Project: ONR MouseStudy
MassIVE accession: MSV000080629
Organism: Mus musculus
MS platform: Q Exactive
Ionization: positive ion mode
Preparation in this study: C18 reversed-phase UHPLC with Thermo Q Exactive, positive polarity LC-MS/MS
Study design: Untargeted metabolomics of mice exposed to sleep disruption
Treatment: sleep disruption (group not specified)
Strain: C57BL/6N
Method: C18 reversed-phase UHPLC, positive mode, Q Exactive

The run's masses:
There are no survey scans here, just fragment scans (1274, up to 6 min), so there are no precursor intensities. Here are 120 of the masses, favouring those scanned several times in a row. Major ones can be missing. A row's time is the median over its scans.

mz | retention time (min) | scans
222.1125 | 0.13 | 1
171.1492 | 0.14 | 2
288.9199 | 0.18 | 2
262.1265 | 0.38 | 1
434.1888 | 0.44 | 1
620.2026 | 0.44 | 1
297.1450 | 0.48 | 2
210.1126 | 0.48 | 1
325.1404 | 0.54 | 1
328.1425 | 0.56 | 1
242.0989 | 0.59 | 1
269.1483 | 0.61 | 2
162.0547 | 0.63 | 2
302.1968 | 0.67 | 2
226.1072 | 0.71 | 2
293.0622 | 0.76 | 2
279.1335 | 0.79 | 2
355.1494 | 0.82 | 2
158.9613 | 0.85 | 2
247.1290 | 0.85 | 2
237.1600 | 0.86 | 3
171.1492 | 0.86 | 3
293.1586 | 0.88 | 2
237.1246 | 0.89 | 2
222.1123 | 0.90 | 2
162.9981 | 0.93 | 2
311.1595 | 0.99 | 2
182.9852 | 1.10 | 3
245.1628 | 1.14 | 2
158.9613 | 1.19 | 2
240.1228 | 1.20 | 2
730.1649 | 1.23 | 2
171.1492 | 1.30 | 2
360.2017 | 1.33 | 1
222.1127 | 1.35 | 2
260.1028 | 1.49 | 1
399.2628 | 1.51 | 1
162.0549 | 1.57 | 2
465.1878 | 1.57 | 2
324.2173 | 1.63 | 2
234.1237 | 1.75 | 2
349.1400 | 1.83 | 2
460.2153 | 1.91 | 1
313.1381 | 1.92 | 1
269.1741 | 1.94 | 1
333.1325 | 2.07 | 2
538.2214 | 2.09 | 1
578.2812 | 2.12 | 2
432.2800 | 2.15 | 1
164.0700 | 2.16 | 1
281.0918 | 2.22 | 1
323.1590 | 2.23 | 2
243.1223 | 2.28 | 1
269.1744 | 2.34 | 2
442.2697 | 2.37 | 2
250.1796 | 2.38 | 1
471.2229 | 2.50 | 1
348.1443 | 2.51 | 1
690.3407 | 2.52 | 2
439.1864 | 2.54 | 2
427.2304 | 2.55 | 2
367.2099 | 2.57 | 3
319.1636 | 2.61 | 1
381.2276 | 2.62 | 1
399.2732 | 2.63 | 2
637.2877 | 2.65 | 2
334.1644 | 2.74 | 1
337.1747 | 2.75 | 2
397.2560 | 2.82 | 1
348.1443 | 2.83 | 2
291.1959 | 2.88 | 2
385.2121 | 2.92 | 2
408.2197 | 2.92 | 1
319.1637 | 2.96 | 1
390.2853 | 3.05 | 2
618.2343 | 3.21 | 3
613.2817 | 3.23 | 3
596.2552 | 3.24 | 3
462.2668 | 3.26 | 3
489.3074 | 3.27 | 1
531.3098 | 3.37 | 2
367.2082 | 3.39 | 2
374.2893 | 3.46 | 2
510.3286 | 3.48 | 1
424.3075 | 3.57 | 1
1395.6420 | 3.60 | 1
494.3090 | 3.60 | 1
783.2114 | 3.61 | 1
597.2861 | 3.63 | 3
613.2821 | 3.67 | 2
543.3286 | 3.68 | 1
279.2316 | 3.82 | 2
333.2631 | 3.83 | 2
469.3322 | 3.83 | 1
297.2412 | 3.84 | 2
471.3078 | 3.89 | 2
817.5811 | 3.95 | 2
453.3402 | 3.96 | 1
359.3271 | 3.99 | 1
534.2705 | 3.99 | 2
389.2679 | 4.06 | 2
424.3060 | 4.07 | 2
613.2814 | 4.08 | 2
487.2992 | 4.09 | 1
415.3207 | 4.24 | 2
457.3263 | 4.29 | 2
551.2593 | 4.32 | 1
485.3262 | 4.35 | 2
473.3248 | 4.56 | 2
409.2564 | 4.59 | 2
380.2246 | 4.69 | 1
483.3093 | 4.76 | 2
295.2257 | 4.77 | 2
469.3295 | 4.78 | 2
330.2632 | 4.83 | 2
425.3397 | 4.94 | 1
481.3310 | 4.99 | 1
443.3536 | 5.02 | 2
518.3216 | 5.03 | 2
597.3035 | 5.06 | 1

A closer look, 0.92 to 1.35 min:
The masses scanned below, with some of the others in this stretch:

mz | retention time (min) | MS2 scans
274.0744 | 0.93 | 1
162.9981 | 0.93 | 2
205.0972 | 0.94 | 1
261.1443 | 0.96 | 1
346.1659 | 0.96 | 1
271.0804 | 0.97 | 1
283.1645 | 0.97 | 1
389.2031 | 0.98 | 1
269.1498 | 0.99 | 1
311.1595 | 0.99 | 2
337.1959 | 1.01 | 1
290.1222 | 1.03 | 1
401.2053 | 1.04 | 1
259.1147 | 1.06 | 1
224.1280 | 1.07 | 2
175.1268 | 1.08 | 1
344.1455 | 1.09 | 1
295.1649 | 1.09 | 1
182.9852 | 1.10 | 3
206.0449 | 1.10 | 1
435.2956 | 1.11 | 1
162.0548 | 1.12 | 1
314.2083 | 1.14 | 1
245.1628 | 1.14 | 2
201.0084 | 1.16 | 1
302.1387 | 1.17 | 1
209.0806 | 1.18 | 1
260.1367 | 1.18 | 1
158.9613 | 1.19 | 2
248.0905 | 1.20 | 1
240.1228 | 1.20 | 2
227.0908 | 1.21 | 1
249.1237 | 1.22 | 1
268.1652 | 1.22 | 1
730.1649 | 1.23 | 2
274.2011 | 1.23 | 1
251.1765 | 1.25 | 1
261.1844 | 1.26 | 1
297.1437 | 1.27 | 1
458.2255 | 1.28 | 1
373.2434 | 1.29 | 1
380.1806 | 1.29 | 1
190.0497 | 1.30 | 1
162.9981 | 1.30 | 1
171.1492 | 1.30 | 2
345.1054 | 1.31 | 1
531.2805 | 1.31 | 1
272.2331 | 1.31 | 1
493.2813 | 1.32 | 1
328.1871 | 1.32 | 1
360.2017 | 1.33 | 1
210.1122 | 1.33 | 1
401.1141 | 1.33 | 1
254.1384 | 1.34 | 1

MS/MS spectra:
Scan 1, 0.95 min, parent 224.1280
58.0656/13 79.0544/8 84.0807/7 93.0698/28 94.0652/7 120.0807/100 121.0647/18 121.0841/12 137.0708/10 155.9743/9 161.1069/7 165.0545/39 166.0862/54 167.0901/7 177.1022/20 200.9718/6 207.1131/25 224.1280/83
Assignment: Composition C12H18NO3+; not identified further. This scan alone may not settle the call. (p = 0.95).
Annotated peaks: 224.1280: C12H18NO3+ precursor | 166.0862: C9H12NO2+ loss of C3H6O | 165.0545: C9H9O3+ loss of C3H9N | 121.0647: C8H9O+ | 120.0807: C8H10N+ | 94.0652: C6H8N+ | 93.0698: C7H9+ | 84.0807: C5H10N+ | 79.0544: C6H7+ | 58.0656: C3H8N+

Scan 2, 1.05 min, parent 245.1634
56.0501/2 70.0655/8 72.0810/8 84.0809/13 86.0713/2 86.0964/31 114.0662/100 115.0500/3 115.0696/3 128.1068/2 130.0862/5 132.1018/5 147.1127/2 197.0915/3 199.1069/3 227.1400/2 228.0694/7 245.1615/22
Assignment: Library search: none. No confident formula. By mass alone: 86.0964 C5H12N+, 84.0809 C5H10N+, 72.0810 C4H10N+, 70.0655 C4H8N+.

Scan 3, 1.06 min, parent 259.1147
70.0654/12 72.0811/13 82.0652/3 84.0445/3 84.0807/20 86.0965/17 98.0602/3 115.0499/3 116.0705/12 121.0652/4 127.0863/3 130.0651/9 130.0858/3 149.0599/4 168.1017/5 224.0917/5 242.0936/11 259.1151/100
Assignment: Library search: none. No confident formula. By mass alone: 130.0651 C9H8N+, 116.0705 C5H10NO2+, 86.0965 C5H12N+, 84.0807 C5H10N+, 84.0445 C4H6NO+, 82.0652 C5H8N+, 72.0811 C4H10N+, 70.0654 C4H8N+.

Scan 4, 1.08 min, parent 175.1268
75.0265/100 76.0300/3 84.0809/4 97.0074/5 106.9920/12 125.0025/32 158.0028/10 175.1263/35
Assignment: Likely formula C8H18N2S ([M+H]+, ion C8H19N2S+). (p = 0.73).
Chance of each structure for C8H18N2S [M+H]+: N-(2-methylsulfanylethyl)piperidin-4-amine, CSCCNC1CCNCC1 (0.39) | something else (0.61)
Annotated peaks: 175.1263: C8H19N2S+ precursor | 75.0265: C3H7S+

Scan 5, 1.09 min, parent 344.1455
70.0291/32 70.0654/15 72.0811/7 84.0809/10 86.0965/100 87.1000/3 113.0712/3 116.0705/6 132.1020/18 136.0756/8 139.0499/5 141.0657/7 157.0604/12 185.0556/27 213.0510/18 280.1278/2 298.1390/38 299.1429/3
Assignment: Likely formula C14H21N3O7 ([M+H]+, ion C14H22N3O7+). This scan alone may not settle the call. (p = 0.78).
Annotated peaks: 298.1390: C13H20N3O5+ loss of CH2O2 | 213.0510: C8H9N2O5+ | 185.0556: C7H9N2O4+ | 157.0604: C6H9N2O3+ | 141.0657: C6H9N2O2+ | 139.0499: C6H7N2O2+ | 136.0756: C8H10NO+ | 132.1020: C6H14NO2+ | 116.0705: C5H10NO2+ | 86.0965: C5H12N+ | 84.0809: C5H10N+ | 72.0811: C4H10N+ | 70.0654: C4H8N+ | 70.0291: C3H4NO+

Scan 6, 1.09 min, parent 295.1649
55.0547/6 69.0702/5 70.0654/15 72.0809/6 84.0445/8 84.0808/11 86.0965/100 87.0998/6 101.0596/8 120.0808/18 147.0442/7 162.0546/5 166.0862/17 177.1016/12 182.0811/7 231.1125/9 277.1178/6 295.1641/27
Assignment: Likely H-Leu-Tyr-OH, CC(C)CC(N)C(=O)NC(Cc1ccc(O)cc1)C(=O)O or a close isomer (C15H22N2O4, [M+H]+). (p = 0.78). Class: Carboxylic acids and derivatives.
Chance of each structure for C15H22N2O4 [M+H]+: H-Leu-Tyr-OH, CC(C)CC(N)C(=O)NC(Cc1ccc(O)cc1)C(=O)O (0.30) | Ile-Tyr, CCC(C)C(N)C(=O)NC(Cc1ccc(O)cc1)C(=O)O (0.09) | something else (0.61)
Annotated peaks: 295.1641: C15H23N2O4+ precursor | 231.1125: C13H15N2O2+ | 182.0811: C9H12NO3+ | 177.1016: C10H13N2O+ | 166.0862: C9H12NO2+ | 162.0546: C9H8NO2+ | 147.0442: C9H7O2+ | 120.0808: C8H10N+ | 101.0596: C5H9O2+ | 86.0965: C5H12N+ | 84.0808: C5H10N+ | 84.0445: C4H6NO+ | 72.0809: C4H10N+ | 70.0654: C4H8N+ | 69.0702: C5H9+ | 55.0547: C4H7+

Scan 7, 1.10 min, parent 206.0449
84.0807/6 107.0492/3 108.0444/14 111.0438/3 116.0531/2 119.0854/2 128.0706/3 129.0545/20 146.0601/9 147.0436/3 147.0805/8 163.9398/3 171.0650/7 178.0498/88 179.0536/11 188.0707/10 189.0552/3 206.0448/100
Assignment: Composition C10H8NO4+; not identified further. (p = 1.00).
Chance of each structure for C10H7NO4 [M+H]+: xanthurenic acid, O=C(O)c1cc(O)c2cccc(O)c2n1 (0.10) | something else (0.90)
Annotated peaks: 206.0448: C10H8NO4+ precursor | 178.0498: C9H8NO3+ loss of CO | 108.0444: C6H6NO+ loss of C4H2O3

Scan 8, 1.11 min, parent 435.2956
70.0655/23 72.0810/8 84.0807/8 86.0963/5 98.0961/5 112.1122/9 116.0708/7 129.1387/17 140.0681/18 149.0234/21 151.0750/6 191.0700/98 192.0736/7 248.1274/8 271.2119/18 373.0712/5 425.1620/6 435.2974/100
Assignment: Tentative composition C23H39N4O4+. This scan alone may not settle the call. (p = 0.72).
Annotated peaks: 435.2974: C23H39N4O4+ precursor | 271.2119: C13H27N4O2+ | 248.1274: C14H18NO3+ | 191.0700: C11H11O3+ | 151.0750: C9H11O2+ | 149.0234: C8H5O3+ | 129.1387: C7H17N2+ | 116.0708: C5H10NO2+ | 112.1122: C7H14N+ | 98.0961: C6H12N+ | 86.0963: C5H12N+ | 84.0807: C5H10N+ | 72.0810: C4H10N+ | 70.0655: C4H8N+

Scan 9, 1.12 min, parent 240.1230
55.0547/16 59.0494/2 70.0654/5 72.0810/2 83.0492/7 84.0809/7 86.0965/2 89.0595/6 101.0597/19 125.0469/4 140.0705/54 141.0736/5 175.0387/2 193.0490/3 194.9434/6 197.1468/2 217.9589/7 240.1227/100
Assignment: Composition C12H18NO4+; not identified further. (p = 0.99).
Chance of each structure for C12H17NO4 [M+H]+: CCc1c(O)c(=O)ccn1CCCCC(=O)O (in silico) (0.17) | something else (0.83)
Annotated peaks: 240.1227: C12H18NO4+ precursor | 140.0705: C7H10NO2+ | 101.0597: C5H9O2+ | 89.0595: C4H9O2+ | 86.0965: C5H12N+ | 84.0809: C5H10N+ | 83.0492: C5H7O+ | 72.0810: C4H10N+ | 70.0654: C4H8N+ | 55.0547: C4H7+

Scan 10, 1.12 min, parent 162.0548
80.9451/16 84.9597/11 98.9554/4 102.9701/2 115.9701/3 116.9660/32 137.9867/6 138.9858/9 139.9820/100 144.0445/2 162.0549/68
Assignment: Likely magnesium adduct ion: MgC3H12N3OS+. (p = 0.56)

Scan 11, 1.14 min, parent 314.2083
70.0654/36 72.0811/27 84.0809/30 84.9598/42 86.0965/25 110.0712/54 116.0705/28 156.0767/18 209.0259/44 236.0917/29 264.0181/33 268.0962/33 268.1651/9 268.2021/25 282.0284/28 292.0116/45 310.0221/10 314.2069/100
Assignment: Composition C15H28N3O4+; not identified further. This scan alone may not settle the call.

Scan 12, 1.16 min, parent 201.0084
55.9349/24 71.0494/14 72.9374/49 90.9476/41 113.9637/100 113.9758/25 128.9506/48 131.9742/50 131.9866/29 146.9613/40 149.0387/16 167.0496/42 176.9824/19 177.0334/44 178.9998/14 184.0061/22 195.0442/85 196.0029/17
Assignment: Likely inorganic or metal-containing ion. (p = 0.80)

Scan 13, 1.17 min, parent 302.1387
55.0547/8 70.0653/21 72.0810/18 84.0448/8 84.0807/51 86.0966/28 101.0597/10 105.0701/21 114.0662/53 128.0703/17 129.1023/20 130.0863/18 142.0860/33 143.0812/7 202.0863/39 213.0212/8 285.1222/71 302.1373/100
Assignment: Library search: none. No confident formula. By mass alone: 105.0701 C8H9+, 86.0966 C5H12N+, 84.0807 C5H10N+, 84.0448 C4H6NO+, 72.0810 C4H10N+, 70.0653 C4H8N+, 55.0547 C4H7+.

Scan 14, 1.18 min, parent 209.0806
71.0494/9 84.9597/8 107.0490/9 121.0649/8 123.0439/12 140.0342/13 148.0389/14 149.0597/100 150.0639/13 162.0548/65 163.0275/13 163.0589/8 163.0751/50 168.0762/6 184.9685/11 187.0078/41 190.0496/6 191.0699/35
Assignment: Likely formula C11H12O4 ([M+H]+, ion C11H13O4+). (p = 0.71).
Chance of each structure for C11H12O4 [M+H]+: 5-(3,4-Dihydroxybenzyl)-4,5-dihydrofuran-2(3H)-one, O=C1CCC(Cc2ccc(O)c(O)c2)O1 (0.25) | 5-(3',5'-dihydroxyphenyl)-gamma-valerolactone, O=C1CCC(Cc2cc(O)cc(O)c2)O1 (0.08) | something else (0.67)
Annotated peaks: 191.0699: C11H11O3+ loss of H2O | 163.0751: C10H11O2+ loss of CH2O2 | 149.0597: C9H9O2+ loss of C2H4O2 | 123.0439: C7H7O2+ loss of C4H6O2 | 121.0649: C8H9O+ loss of C3H4O3 | 107.0490: C7H7O+ | 71.0494: C4H7O+

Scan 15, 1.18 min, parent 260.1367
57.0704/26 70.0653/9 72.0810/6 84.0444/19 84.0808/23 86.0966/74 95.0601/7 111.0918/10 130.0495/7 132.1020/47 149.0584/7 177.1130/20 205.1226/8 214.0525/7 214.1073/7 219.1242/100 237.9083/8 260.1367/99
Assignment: Likely formula C12H19N3O2 ([M+Na]+, ion C12H19N3NaO2+). Another ion of the same compound would help confirm this. (p = 0.72).
Annotated peaks: 260.1367: C12H19N3NaO2+ precursor | 132.1020: C6H14NO2+ | 111.0918: C6H11N2+ | 95.0601: C5H7N2+ | 86.0966: C5H12N+ | 84.0808: C5H10N+ | 84.0444: C4H6NO+ | 72.0810: C4H10N+ | 70.0653: C4H8N+ | 57.0704: C4H9+

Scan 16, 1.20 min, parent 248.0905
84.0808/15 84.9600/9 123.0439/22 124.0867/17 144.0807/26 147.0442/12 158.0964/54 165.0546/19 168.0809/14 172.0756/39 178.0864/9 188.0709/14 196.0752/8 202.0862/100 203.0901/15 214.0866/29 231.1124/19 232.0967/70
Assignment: Likely formula C13H13NO4 ([M+H]+, ion C13H14NO4+). (p = 0.91).
Chance of each structure for C13H13NO4 [M+H]+: 2-(but-2-ynoylamino)-3-(4-hydroxyphenyl)propanoic acid, CC#CC(=O)NC(Cc1ccc(O)cc1)C(=O)O (0.38) | something else (0.62)
Annotated peaks: 202.0862: C12H12NO2+ loss of CH2O2 | 188.0709: C11H10NO2+ loss of C2H4O2 | 178.0864: C10H12NO2+ loss of C3H2O2 | 172.0756: C11H10NO+ loss of C2H4O3 | 168.0809: C12H10N+ loss of CH4O4 | 165.0546: C9H9O3+ loss of C4H5NO | 158.0964: C11H12N+ loss of C2H2O4 | 147.0442: C9H7O2+ | 144.0807: C10H10N+ | 123.0439: C7H7O2+ | 84.0808: C5H10N+

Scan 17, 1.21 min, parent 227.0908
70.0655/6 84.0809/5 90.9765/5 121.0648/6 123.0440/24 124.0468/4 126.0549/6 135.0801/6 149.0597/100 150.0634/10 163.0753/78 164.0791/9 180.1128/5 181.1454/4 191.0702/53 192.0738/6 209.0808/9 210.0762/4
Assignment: Likely formula C11H14O5 ([M+H]+, ion C11H15O5+). (p = 0.99).
Chance of each structure for C11H14O5 [M+H]+: 4-Hydroxy-5-(3,5-dihydroxyphenyl)valeric acid, O=C(O)CCC(O)Cc1cc(O)cc(O)c1 (0.13) | O=C(O)CC(O)CCc1cc(O)cc(O)c1 (in silico) (0.03) | something else (0.84)
Annotated peaks: 209.0808: C11H13O4+ loss of H2O | 191.0702: C11H11O3+ loss of 2 H2O | 163.0753: C10H11O2+ loss of CH2O2 + H2O | 149.0597: C9H9O2+ loss of C2H6O3 | 135.0801: C9H11O+ loss of C2H4O4 | 123.0440: C7H7O2+ | 121.0648: C8H9O+

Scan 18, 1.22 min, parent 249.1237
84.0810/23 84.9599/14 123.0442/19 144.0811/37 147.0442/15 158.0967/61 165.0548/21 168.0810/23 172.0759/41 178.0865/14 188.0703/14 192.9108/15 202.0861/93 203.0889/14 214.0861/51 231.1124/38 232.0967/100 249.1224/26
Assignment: Composition C13H17N2O3+; not identified further. (p = 0.99).
Annotated peaks: 249.1224: C13H17N2O3+ precursor | 232.0967: C13H14NO3+ loss of NH3 | 231.1124: C13H15N2O2+ loss of H2O | 214.0861: C13H12NO2+ loss of H2O + NH3 | 202.0861: C12H12NO2+ loss of CH5NO | 188.0703: C11H10NO2+ loss of C2H7NO | 178.0865: C10H12NO2+ loss of C3H5NO | 172.0759: C11H10NO+ loss of C2H7NO2 | 168.0810: C12H10N+ | 165.0548: C9H9O3+ loss of C4H8N2 | 158.0967: C11H12N+ loss of C2H5NO3 | 147.0442: C9H7O2+ | 144.0811: C10H10N+ | 123.0442: C7H7O2+ | 84.0810: C5H10N+

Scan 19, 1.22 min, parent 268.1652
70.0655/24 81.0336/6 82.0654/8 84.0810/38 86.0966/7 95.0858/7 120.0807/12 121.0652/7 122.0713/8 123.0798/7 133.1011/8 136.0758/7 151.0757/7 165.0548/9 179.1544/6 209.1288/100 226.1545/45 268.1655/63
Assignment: Tentative composition C13H22N3O3+. (p = 0.74).
Annotated peaks: 268.1655: C13H22N3O3+ precursor | 226.1545: C11H20N3O2+ loss of C2H2O | 209.1288: C11H17N2O2+ loss of C2H5NO | 179.1544: C11H19N2+ loss of C2H3NO3 | 165.0548: C9H9O3+ | 151.0757: C9H11O2+ | 136.0758: C8H10NO+ | 133.1011: C10H13+ | 123.0798: C8H11O+ | 122.0713: C6H8N3+ | 121.0652: C8H9O+ | 120.0807: C8H10N+ | 95.0858: C7H11+ | 86.0966: C5H12N+ | 84.0810: C5H10N+ | 82.0654: C5H8N+ | 81.0336: C5H5O+ | 70.0655: C4H8N+

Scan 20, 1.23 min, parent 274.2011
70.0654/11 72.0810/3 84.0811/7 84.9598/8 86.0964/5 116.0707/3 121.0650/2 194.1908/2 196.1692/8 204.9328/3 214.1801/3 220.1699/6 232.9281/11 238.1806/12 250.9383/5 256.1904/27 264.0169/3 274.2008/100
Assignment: Likely formula C14H27NO4 ([M+H]+, ion C14H28NO4+). (p = 0.82).
Annotated peaks: 274.2008: C14H28NO4+ precursor | 256.1904: C14H26NO3+ loss of H2O | 238.1806: C14H24NO2+ loss of 2 H2O | 220.1699: C14H22NO+ loss of 3 H2O | 214.1801: C12H24NO2+ loss of C2H4O2 | 196.1692: C12H22NO+ loss of C2H6O3 | 194.1908: C13H24N+ loss of CH4O4 | 121.0650: C8H9O+ | 116.0707: C5H10NO2+ | 86.0964: C5H12N+ | 84.0811: C5H10N+ | 72.0810: C4H10N+ | 70.0654: C4H8N+

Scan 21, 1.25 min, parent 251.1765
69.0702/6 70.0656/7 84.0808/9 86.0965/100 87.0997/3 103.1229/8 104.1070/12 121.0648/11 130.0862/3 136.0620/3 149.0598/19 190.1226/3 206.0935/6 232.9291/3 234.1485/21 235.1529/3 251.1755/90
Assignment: Likely formula C14H22N2O2 ([M+H]+, ion C14H23N2O2+). (p = 0.73).
Chance of each structure for C14H22N2O2 [M+H]+: NCCCCCNC(=O)CCc1ccccc1O (in silico) (0.06) | NCCCCCNC(=O)CCc1ccc(O)cc1 (in silico) (0.05) | something else (0.89)
Annotated peaks: 251.1755: C14H23N2O2+ precursor | 234.1485: C14H20NO2+ loss of NH3 | 149.0598: C9H9O2+ | 121.0648: C8H9O+ | 104.1070: C5H14NO+ | 103.1229: C5H15N2+ | 86.0965: C5H12N+ | 84.0808: C5H10N+ | 70.0656: C4H8N+ | 69.0702: C5H9+

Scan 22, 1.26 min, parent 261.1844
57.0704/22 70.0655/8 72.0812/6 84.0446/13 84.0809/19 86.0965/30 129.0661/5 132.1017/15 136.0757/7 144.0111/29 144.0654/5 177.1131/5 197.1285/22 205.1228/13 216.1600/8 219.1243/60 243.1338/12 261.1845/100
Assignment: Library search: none. No confident formula. Precursor loses C4H8 to 205.1228. By mass alone: 86.0965 C5H12N+, 84.0809 C5H10N+, 72.0812 C4H10N+, 70.0655 C4H8N+, 57.0704 C4H9+.

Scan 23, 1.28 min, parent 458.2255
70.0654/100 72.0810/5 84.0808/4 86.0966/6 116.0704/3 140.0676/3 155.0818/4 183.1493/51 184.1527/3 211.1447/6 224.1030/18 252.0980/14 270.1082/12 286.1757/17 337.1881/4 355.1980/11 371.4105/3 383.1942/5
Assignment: Likely formula C19H31N5O8 ([M+H]+, ion C19H32N5O8+). (p = 0.99). Class: Polypeptides.
Annotated peaks: 383.1942: C17H27N4O6+ loss of C2H5NO2 | 355.1980: C16H27N4O5+ | 286.1757: C13H24N3O4+ | 270.1082: C11H16N3O5+ | 252.0980: C11H14N3O4+ | 224.1030: C10H14N3O3+ | 211.1447: C11H19N2O2+ | 183.1493: C10H19N2O+ | 155.0818: C7H11N2O2+ | 86.0966: C5H12N+ | 84.0808: C5H10N+ | 72.0810: C4H10N+ | 70.0654: C4H8N+

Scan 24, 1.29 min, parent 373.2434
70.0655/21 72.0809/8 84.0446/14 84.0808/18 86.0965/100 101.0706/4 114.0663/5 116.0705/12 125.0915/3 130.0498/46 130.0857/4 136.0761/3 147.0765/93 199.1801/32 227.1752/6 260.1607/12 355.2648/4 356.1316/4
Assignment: [M+H]+ of C17H32N4O5; a weak lead is Ile-Ile-Gln, CCC(C)C(N)C(=O)NC(C(=O)NC(CCC(N)=O)C(=O)O)C(C)CC or something close to it. (p = 0.52).
Chance of each structure for C17H32N4O5 [M+H]+: Ile-Ile-Gln, CCC(C)C(N)C(=O)NC(C(=O)NC(CCC(N)=O)C(=O)O)C(C)CC (0.12) | Ile-Leu-Gln, CCC(C)C(N)C(=O)NC(CC(C)C)C(=O)NC(CCC(N)=O)C(=O)O (0.04) | Leu-Leu-Gln, CC(C)CC(N)C(=O)NC(CC(C)C)C(=O)NC(CCC(N)=O)C(=O)O (0.03) | something else (0.81)
Annotated peaks: 260.1607: C11H22N3O4+ | 227.1752: C12H23N2O2+ | 199.1801: C11H23N2O+ | 147.0765: C5H11N2O3+ | 130.0498: C5H8NO3+ | 116.0705: C5H10NO2+ | 114.0663: C4H8N3O+ | 86.0965: C5H12N+ | 84.0808: C5H10N+ | 84.0446: C4H6NO+ | 72.0809: C4H10N+ | 70.0655: C4H8N+

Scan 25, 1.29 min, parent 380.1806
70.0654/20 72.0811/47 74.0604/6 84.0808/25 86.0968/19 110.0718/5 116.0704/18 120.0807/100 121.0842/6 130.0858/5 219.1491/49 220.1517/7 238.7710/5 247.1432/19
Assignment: [M+H]+ of C18H25N3O6; a weak lead is Val-Phe-Asp, CC(C)C(N)C(=O)NC(Cc1ccccc1)C(=O)NC(CC(=O)O)C(=O)O or something close to it. (p = 0.62). Class: Polypeptides.
Annotated peaks: 247.1432: C14H19N2O2+ | 219.1491: C13H19N2O+ | 130.0858: C6H12NO2+ | 120.0807: C8H10N+ | 116.0704: C5H10NO2+ | 110.0718: C5H8N3+ | 86.0968: C5H12N+ | 84.0808: C5H10N+ | 74.0604: C3H8NO+ | 72.0811: C4H10N+ | 70.0654: C4H8N+

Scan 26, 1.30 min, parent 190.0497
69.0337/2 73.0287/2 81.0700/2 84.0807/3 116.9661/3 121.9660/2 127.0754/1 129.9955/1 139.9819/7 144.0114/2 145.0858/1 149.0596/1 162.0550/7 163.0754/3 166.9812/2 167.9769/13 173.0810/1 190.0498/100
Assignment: Tentative composition C10H8NO3+.

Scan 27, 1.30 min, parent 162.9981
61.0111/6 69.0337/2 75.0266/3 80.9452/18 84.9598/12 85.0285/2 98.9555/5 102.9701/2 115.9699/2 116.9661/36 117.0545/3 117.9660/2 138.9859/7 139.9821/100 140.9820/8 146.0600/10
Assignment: Likely inorganic or metal-containing ion. (p = 0.80)

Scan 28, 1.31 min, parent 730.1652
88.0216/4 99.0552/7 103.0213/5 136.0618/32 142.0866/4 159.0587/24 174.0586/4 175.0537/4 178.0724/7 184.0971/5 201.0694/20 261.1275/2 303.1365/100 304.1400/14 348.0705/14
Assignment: [M+H]+ of C23H37N7O14P2S, probably 3'-dephospho-acetyl-coenzyme A, CC(=O)SCCNC(=O)CCNC(=O)C(O)C(C)(C)COP(=O)(O)OP(=O)(O)OCC1OC(n2cnc3c(N)ncnc32)C(O)C1O. (p = 0.71). Class: Fatty Acyls.
Chance of each structure for C23H37N7O14P2S [M+H]+: 3'-dephospho-acetyl-coenzyme A, CC(=O)SCCNC(=O)CCNC(=O)C(O)C(C)(C)COP(=O)(O)OP(=O)(O)OCC1OC(n2cnc3c(N)ncnc32)C(O)C1O (0.71) | something else (0.29)
Annotated peaks: 178.0724: C7H8N5O+ | 159.0587: C6H11N2OS+ | 142.0866: C7H12NO2+ | 136.0618: C5H6N5+ protonated adenine | 103.0213: C4H7OS+ from *CCSC(C)=O | 99.0552: C4H7N2O+ | 88.0216: C3H6NS+

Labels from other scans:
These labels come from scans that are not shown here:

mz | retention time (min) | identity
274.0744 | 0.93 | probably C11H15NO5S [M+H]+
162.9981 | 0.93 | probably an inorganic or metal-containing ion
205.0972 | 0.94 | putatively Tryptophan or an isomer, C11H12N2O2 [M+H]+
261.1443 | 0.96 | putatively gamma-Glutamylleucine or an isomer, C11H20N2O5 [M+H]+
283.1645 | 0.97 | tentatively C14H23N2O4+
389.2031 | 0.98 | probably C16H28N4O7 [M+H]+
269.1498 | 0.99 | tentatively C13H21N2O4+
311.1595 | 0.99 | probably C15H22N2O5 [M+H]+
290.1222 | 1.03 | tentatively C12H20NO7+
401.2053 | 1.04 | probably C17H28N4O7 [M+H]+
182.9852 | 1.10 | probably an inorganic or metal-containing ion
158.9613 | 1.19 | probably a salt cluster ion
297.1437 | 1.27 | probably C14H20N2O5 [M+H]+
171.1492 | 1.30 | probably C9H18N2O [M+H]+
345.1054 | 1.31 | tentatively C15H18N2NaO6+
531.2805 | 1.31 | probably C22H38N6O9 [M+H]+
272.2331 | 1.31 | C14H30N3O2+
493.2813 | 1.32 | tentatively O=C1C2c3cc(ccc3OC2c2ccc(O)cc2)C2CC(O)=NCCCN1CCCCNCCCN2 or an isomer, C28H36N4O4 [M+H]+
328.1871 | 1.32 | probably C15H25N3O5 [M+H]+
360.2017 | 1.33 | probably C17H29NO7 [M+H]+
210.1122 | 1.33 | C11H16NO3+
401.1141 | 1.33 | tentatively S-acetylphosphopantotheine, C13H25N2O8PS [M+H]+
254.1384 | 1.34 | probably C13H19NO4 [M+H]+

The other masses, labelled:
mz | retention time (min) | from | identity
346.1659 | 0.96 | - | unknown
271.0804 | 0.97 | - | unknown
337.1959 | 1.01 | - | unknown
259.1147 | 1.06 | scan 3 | unknown
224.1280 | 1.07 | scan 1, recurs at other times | probably C12H18NO3+ (perhaps background, or a peak's tail)
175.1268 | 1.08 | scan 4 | probably C8H18N2S [M+H]+
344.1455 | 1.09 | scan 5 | probably C14H21N3O7 [M+H]+
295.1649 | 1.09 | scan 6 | likely H-Leu-Tyr-OH or an isomer, C15H22N2O4 [M+H]+
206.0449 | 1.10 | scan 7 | C10H8NO4+
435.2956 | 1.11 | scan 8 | tentatively C23H39N4O4+
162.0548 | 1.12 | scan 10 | probably a magnesium adduct ion
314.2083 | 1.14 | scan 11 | probably C15H28N3O4+
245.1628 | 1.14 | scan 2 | unknown
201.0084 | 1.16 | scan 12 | probably an inorganic or metal-containing ion
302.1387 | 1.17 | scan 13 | unknown
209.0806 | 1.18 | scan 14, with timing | probably [M+H-H2O]+ of the molecule that gives 227.0908 (C11H14O5)
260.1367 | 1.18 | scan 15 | probably C12H19N3O2 [M+Na]+
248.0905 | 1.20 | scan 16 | probably C13H13NO4 [M+H]+
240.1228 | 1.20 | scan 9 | C12H18NO4+
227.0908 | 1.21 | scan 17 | probably C11H14O5 [M+H]+
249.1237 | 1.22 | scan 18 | C13H17N2O3+
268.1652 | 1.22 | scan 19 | tentatively C13H22N3O3+
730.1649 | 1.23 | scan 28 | likely 3'-dephospho-acetyl-coenzyme A, C23H37N7O14P2S [M+H]+
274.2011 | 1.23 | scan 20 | probably C14H27NO4 [M+H]+
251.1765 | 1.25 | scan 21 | probably C14H22N2O2 [M+H]+
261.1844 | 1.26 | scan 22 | unknown
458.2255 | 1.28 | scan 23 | probably C19H31N5O8 [M+H]+
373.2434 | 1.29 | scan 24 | tentatively Ile-Ile-Gln or an isomer, C17H32N4O5 [M+H]+
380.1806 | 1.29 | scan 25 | tentatively Val-Phe-Asp or an isomer, C18H25N3O6 [M+H]+
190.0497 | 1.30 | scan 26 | tentatively C10H8NO3+
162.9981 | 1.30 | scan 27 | probably an inorganic or metal-containing ion

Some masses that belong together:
- At 1.21 min, 2 masses probably come from one molecule, C11H14O5: 227.0908 [M+H]+ and 209.0806 [M+H-H2O]+.